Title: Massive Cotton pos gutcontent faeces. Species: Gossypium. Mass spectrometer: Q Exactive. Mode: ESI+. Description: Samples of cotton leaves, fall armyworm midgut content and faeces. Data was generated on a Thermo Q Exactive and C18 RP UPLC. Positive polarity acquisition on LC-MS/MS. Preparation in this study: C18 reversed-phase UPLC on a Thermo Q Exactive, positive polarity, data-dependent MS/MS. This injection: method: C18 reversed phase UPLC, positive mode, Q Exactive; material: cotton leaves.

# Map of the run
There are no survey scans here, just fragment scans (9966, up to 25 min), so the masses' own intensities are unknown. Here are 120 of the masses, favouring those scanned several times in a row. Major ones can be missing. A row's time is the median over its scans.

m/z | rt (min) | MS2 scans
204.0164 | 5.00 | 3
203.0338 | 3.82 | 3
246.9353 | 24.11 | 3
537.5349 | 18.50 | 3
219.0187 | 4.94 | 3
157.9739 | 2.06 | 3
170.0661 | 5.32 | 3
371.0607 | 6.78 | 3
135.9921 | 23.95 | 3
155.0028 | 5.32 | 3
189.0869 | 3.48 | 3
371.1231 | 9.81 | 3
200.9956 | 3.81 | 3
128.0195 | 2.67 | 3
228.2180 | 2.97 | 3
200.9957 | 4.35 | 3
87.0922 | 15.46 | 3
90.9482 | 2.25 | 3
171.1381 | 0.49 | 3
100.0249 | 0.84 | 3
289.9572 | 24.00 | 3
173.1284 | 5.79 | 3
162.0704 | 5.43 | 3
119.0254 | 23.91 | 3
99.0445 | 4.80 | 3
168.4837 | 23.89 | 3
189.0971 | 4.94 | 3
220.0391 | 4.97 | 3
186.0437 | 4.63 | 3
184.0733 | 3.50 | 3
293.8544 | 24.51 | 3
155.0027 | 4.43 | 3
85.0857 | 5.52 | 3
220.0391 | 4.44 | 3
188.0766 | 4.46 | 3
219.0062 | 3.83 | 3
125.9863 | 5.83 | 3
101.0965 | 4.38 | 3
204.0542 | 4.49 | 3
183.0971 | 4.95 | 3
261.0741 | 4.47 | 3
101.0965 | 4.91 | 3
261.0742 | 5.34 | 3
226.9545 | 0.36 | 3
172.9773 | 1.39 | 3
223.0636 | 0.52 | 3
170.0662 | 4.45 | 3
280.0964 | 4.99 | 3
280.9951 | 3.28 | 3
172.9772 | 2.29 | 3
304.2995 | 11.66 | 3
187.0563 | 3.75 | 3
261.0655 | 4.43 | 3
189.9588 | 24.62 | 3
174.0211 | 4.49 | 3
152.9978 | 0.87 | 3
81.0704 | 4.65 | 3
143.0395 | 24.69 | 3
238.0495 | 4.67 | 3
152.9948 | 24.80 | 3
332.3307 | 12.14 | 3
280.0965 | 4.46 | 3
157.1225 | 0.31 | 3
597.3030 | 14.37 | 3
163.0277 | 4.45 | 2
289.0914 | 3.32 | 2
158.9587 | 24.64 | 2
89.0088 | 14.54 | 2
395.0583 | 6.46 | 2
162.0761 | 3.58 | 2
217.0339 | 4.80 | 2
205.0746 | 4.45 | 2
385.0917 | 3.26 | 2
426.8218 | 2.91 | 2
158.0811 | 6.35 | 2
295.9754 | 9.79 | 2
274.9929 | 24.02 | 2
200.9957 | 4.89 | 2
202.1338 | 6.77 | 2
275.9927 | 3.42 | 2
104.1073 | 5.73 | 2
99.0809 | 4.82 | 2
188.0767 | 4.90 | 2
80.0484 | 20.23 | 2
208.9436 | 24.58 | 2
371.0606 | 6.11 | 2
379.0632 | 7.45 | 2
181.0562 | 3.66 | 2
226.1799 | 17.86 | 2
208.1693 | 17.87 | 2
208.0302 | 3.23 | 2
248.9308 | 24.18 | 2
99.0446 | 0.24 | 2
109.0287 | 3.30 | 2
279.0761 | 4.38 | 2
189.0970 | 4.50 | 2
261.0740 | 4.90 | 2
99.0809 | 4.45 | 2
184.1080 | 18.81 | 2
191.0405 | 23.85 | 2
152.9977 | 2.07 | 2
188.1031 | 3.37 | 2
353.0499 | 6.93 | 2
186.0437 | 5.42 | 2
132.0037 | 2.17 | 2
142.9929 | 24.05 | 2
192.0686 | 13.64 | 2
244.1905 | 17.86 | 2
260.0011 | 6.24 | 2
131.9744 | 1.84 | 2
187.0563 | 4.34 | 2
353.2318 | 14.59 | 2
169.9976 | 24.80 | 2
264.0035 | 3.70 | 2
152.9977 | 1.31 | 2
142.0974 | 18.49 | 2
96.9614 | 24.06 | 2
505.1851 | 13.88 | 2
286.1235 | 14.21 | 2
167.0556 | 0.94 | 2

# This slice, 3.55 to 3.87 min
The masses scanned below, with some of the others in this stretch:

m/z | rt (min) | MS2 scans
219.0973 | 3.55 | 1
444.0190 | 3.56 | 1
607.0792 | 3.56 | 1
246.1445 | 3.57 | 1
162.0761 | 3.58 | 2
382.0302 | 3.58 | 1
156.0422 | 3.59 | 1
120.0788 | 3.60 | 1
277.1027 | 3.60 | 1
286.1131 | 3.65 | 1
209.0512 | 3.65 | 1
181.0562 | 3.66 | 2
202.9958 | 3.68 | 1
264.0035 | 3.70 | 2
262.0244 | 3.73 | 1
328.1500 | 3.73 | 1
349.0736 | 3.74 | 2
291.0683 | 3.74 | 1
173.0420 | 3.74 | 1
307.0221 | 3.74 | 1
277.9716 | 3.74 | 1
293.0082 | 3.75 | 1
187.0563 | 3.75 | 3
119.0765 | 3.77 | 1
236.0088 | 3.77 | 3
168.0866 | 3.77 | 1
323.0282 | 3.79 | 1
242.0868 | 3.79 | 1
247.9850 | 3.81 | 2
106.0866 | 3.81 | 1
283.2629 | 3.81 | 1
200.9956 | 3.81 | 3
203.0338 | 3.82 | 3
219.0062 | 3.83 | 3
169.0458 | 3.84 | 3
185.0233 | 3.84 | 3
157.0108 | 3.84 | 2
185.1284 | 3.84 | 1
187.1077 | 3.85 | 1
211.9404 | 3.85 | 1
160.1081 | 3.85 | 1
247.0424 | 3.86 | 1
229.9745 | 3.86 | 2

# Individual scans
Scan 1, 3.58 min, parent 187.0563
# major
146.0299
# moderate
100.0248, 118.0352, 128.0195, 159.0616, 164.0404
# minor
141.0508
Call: Reads as magnesium adduct ion (MgC5H11N2O4+).

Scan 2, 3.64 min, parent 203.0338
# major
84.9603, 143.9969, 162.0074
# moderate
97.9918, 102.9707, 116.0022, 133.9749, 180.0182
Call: Reads as calcium adduct ion (CaC5H11N2O4+).

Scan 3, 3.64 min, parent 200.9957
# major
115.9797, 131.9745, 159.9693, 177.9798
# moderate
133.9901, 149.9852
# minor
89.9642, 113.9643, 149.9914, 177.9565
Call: Likely inorganic or metal-containing ion.

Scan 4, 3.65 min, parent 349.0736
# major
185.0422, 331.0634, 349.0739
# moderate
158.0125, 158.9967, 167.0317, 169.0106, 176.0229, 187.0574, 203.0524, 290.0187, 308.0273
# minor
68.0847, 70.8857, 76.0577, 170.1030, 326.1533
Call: Ion C11H18NaO11+, likely [M+Na]+ of C11H18O11; structure open.
Peak formulas, by exact mass: 167.0317: C6H8NaO4+; 169.0106: C5H6NaO5+; 185.0422: C6H10NaO5+; 187.0574: C6H12NaO5+; 203.0524: C6H12NaO6+; 331.0634: C11H16NaO10+ (H2O lost); 349.0739: C11H18NaO11+ (precursor)

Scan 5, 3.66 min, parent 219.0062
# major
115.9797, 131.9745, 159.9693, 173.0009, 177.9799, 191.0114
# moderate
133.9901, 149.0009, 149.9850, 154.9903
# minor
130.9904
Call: Likely inorganic or metal-containing ion.

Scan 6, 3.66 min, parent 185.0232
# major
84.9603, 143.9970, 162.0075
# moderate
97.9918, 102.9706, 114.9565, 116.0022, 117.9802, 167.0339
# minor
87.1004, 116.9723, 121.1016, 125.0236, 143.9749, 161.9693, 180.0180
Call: Reads as calcium adduct ion (CaC5H9N2O3+).

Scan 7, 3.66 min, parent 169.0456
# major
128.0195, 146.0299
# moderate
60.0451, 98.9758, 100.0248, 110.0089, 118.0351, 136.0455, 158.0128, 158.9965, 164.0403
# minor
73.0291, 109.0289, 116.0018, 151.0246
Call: Reads as magnesium adduct ion (MgC5H9N2O3+).

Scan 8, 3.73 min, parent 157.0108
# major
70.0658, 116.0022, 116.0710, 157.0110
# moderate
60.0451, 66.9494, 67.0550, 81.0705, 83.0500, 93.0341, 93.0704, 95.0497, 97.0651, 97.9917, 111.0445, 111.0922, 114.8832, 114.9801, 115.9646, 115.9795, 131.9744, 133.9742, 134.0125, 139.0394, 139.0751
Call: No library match. Formula: undetermined.

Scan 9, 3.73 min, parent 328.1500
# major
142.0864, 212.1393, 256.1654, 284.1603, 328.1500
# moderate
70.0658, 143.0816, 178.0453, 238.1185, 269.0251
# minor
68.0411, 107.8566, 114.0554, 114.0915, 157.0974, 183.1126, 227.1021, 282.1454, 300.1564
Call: Ion C14H22N3O6+, likely [M+H]+ of C14H21N3O6; structure open.
Peak formulas, by exact mass: 70.0658: C4H8N+; 114.0554: C5H8NO2+; 114.0915: C6H12NO+; 142.0864: C7H12NO2+; 143.0816: C6H11N2O2+; 157.0974: C7H13N2O2+; 183.1126: C9H15N2O2+; 212.1393: C10H18N3O2+; 238.1185: C11H16N3O3+ (C3H6O3 lost); 256.1654: C12H22N3O3+ (C2O3 lost); 282.1454: C13H20N3O4+ (CH2O2 lost); 284.1603: C13H22N3O4+ (CO2 lost); 300.1564: C13H22N3O5+ (CO lost); 328.1500: C14H22N3O6+ (precursor)

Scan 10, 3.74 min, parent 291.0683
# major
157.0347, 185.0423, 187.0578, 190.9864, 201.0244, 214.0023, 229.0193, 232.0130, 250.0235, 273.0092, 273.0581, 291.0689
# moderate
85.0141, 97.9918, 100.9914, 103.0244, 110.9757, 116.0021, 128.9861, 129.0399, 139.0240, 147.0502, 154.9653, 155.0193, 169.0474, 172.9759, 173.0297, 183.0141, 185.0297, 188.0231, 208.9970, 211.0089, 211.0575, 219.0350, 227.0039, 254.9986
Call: Reads as calcium adduct ion (CaC9H19N2O4S+).

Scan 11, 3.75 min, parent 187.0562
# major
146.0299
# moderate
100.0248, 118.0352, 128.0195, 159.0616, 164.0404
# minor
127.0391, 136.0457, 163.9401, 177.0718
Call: Reads as magnesium adduct ion (MgC5H11N2O4+).

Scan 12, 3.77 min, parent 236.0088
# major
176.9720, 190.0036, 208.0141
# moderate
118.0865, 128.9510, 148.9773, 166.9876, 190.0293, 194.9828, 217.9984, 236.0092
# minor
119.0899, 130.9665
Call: Likely inorganic or metal-containing ion.

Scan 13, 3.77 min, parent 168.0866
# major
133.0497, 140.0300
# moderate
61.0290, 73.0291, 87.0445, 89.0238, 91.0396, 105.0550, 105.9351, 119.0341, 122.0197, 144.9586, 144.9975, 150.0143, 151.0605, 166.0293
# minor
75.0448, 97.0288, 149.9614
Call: Ion C5H14NO5+, likely [M+NH4]+ of C5H10O5; structure open.
Possible structures for C5H10O5 [M+NH4]+ (probability): 3-hydroxy-2,2-dimethoxypropanoic acid, COC(CO)(OC)C(=O)O (0.07); 2,4-dihydroxy-3-methoxybutanoic acid, COC(CO)C(O)C(=O)O (0.03); other (0.90)
Peak formulas, by exact mass: 61.0290: C2H5O2+; 73.0291: C3H5O2+; 87.0445: C4H7O2+; 89.0238: C3H5O3+; 91.0396: C3H7O3+ (C2H7NO2 lost); 105.0550: C4H9O3+ (CH5NO2 lost); 119.0341: C4H7O4+; 133.0497: C5H9O4+ (H2O + NH3 lost); 151.0605: C5H11O5+ (NH3 lost)

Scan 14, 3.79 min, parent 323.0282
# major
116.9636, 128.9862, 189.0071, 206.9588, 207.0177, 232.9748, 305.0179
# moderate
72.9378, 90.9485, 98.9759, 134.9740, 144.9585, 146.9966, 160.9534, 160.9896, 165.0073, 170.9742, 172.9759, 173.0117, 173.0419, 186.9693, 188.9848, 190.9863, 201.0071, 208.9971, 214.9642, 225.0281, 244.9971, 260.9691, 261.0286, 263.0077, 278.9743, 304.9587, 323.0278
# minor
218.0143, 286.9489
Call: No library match. Formula: undetermined. Neutral losses: H2O to 305.0179, C6H8O6 to 146.9966.

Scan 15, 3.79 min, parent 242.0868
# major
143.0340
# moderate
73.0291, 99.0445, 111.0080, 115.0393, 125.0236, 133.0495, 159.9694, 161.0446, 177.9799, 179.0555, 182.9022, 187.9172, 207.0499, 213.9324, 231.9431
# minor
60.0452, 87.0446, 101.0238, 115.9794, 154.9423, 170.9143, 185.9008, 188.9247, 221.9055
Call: Ion C7H16NO8+, likely [M+NH4]+ of C7H12O8; structure open.
Possible structures for C7H12O8 [M+NH4]+ (probability): 2,3,5-trihydroxy-4-methoxyhexanedioic acid, COC(C(O)C(=O)O)C(O)C(O)C(=O)O (0.05); O=COCC(O)C(O)C(O)C(O)C(=O)O (in silico) (0.05); 2,3,4-trihydroxy-5-methoxyhexanedioic acid, COC(C(=O)O)C(O)C(O)C(O)C(=O)O (in silico) (0.03); other (0.87)
Peak formulas, by exact mass: 73.0291: C3H5O2+; 87.0446: C4H7O2+; 99.0445: C5H7O2+; 111.0080: C5H3O3+; 115.0393: C5H7O3+; 125.0236: C6H5O3+; 133.0495: C5H9O4+; 143.0340: C6H7O4+; 161.0446: C6H9O5+; 179.0555: C6H11O6+ (CH5NO2 lost); 207.0499: C7H11O7+ (H2O + NH3 lost)

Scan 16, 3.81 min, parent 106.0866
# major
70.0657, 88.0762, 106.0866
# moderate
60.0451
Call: Ion formula C4H12NO2+; adduct and structure open. May be an in-source fragment.
Peak formulas, by exact mass: 60.0451: C2H6NO+ (C2H6O lost); 70.0657: C4H8N+ (2 H2O lost); 88.0762: C4H10NO+ (H2O lost); 106.0866: C4H12NO2+ (precursor)

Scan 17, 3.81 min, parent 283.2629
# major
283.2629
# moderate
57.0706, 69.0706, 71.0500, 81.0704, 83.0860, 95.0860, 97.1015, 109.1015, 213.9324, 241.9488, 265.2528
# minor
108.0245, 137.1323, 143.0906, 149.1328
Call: Ion formula C18H35O2+; adduct and structure open.
Possible structures for C18H34O2 [M+H]+ (probability): octadecane-2,5-dione, CCCCCCCCCCCCCC(=O)CCC(C)=O (0.09); octadecane-2,3-dione, CCCCCCCCCCCCCCCC(=O)C(C)=O (0.06); octadecane-2,15-dione, CCCC(=O)CCCCCCCCCCCCC(C)=O (0.05); other (0.80)
Peak formulas, by exact mass: 57.0706: C4H9+; 69.0706: C5H9+; 71.0500: C4H7O+; 81.0704: C6H9+; 83.0860: C6H11+; 95.0860: C7H11+; 97.1015: C7H13+; 109.1015: C8H13+; 137.1323: C10H17+; 149.1328: C11H17+; 265.2528: C18H33O+ (H2O lost); 283.2629: C18H35O2+ (precursor)

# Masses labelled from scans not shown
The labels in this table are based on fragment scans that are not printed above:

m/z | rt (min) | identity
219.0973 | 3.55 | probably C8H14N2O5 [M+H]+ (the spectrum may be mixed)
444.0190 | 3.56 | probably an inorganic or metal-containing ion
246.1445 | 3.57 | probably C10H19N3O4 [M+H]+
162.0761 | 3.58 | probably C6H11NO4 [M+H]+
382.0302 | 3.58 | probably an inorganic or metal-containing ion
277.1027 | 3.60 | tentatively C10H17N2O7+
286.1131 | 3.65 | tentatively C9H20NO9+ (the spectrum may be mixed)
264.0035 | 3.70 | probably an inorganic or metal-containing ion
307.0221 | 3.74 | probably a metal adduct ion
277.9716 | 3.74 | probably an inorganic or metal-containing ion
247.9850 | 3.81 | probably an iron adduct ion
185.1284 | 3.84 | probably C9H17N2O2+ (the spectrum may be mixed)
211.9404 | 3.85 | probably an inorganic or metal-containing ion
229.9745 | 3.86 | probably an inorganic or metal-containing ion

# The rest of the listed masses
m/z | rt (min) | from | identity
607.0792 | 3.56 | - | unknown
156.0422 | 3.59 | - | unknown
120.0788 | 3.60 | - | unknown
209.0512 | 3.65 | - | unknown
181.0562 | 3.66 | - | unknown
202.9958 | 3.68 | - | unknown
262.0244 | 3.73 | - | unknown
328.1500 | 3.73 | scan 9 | probably C14H21N3O6 [M+H]+
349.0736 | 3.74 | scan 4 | probably C11H18O11 [M+Na]+
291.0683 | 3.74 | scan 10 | probably a calcium adduct ion
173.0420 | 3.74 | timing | probably [M+Na]+ of the molecule that gives 168.0866 (C5H10O5)
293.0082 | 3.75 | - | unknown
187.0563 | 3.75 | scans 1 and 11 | probably a magnesium adduct ion
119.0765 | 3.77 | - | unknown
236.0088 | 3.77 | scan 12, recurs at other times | probably an inorganic or metal-containing ion (perhaps background, or a peak's tail)
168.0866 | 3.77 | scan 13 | probably C5H10O5 [M+NH4]+
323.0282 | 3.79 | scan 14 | unknown
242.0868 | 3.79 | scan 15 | probably C7H12O8 [M+NH4]+
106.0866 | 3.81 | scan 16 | C4H12NO2+
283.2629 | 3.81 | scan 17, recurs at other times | C18H35O2+ (perhaps background, or a peak's tail)
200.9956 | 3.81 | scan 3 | probably an inorganic or metal-containing ion
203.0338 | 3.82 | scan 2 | probably a calcium adduct ion
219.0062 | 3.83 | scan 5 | probably an inorganic or metal-containing ion
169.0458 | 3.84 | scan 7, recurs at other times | probably a magnesium adduct ion (perhaps background, or a peak's tail)
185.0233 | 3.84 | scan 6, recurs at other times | probably a calcium adduct ion (perhaps background, or a peak's tail)
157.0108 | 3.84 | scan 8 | unknown
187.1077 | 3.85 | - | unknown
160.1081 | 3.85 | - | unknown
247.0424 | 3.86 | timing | probably [M+Na]+ of the molecule that gives 242.0868 (C7H12O8)

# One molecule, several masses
- At 3.77 min, 2 masses probably come from one molecule, C5H10O5: 168.0866 [M+NH4]+ and 173.0420 [M+Na]+.
- At 3.79 min, 2 masses probably come from one molecule, C7H12O8: 242.0868 [M+NH4]+ and 247.0424 [M+Na]+.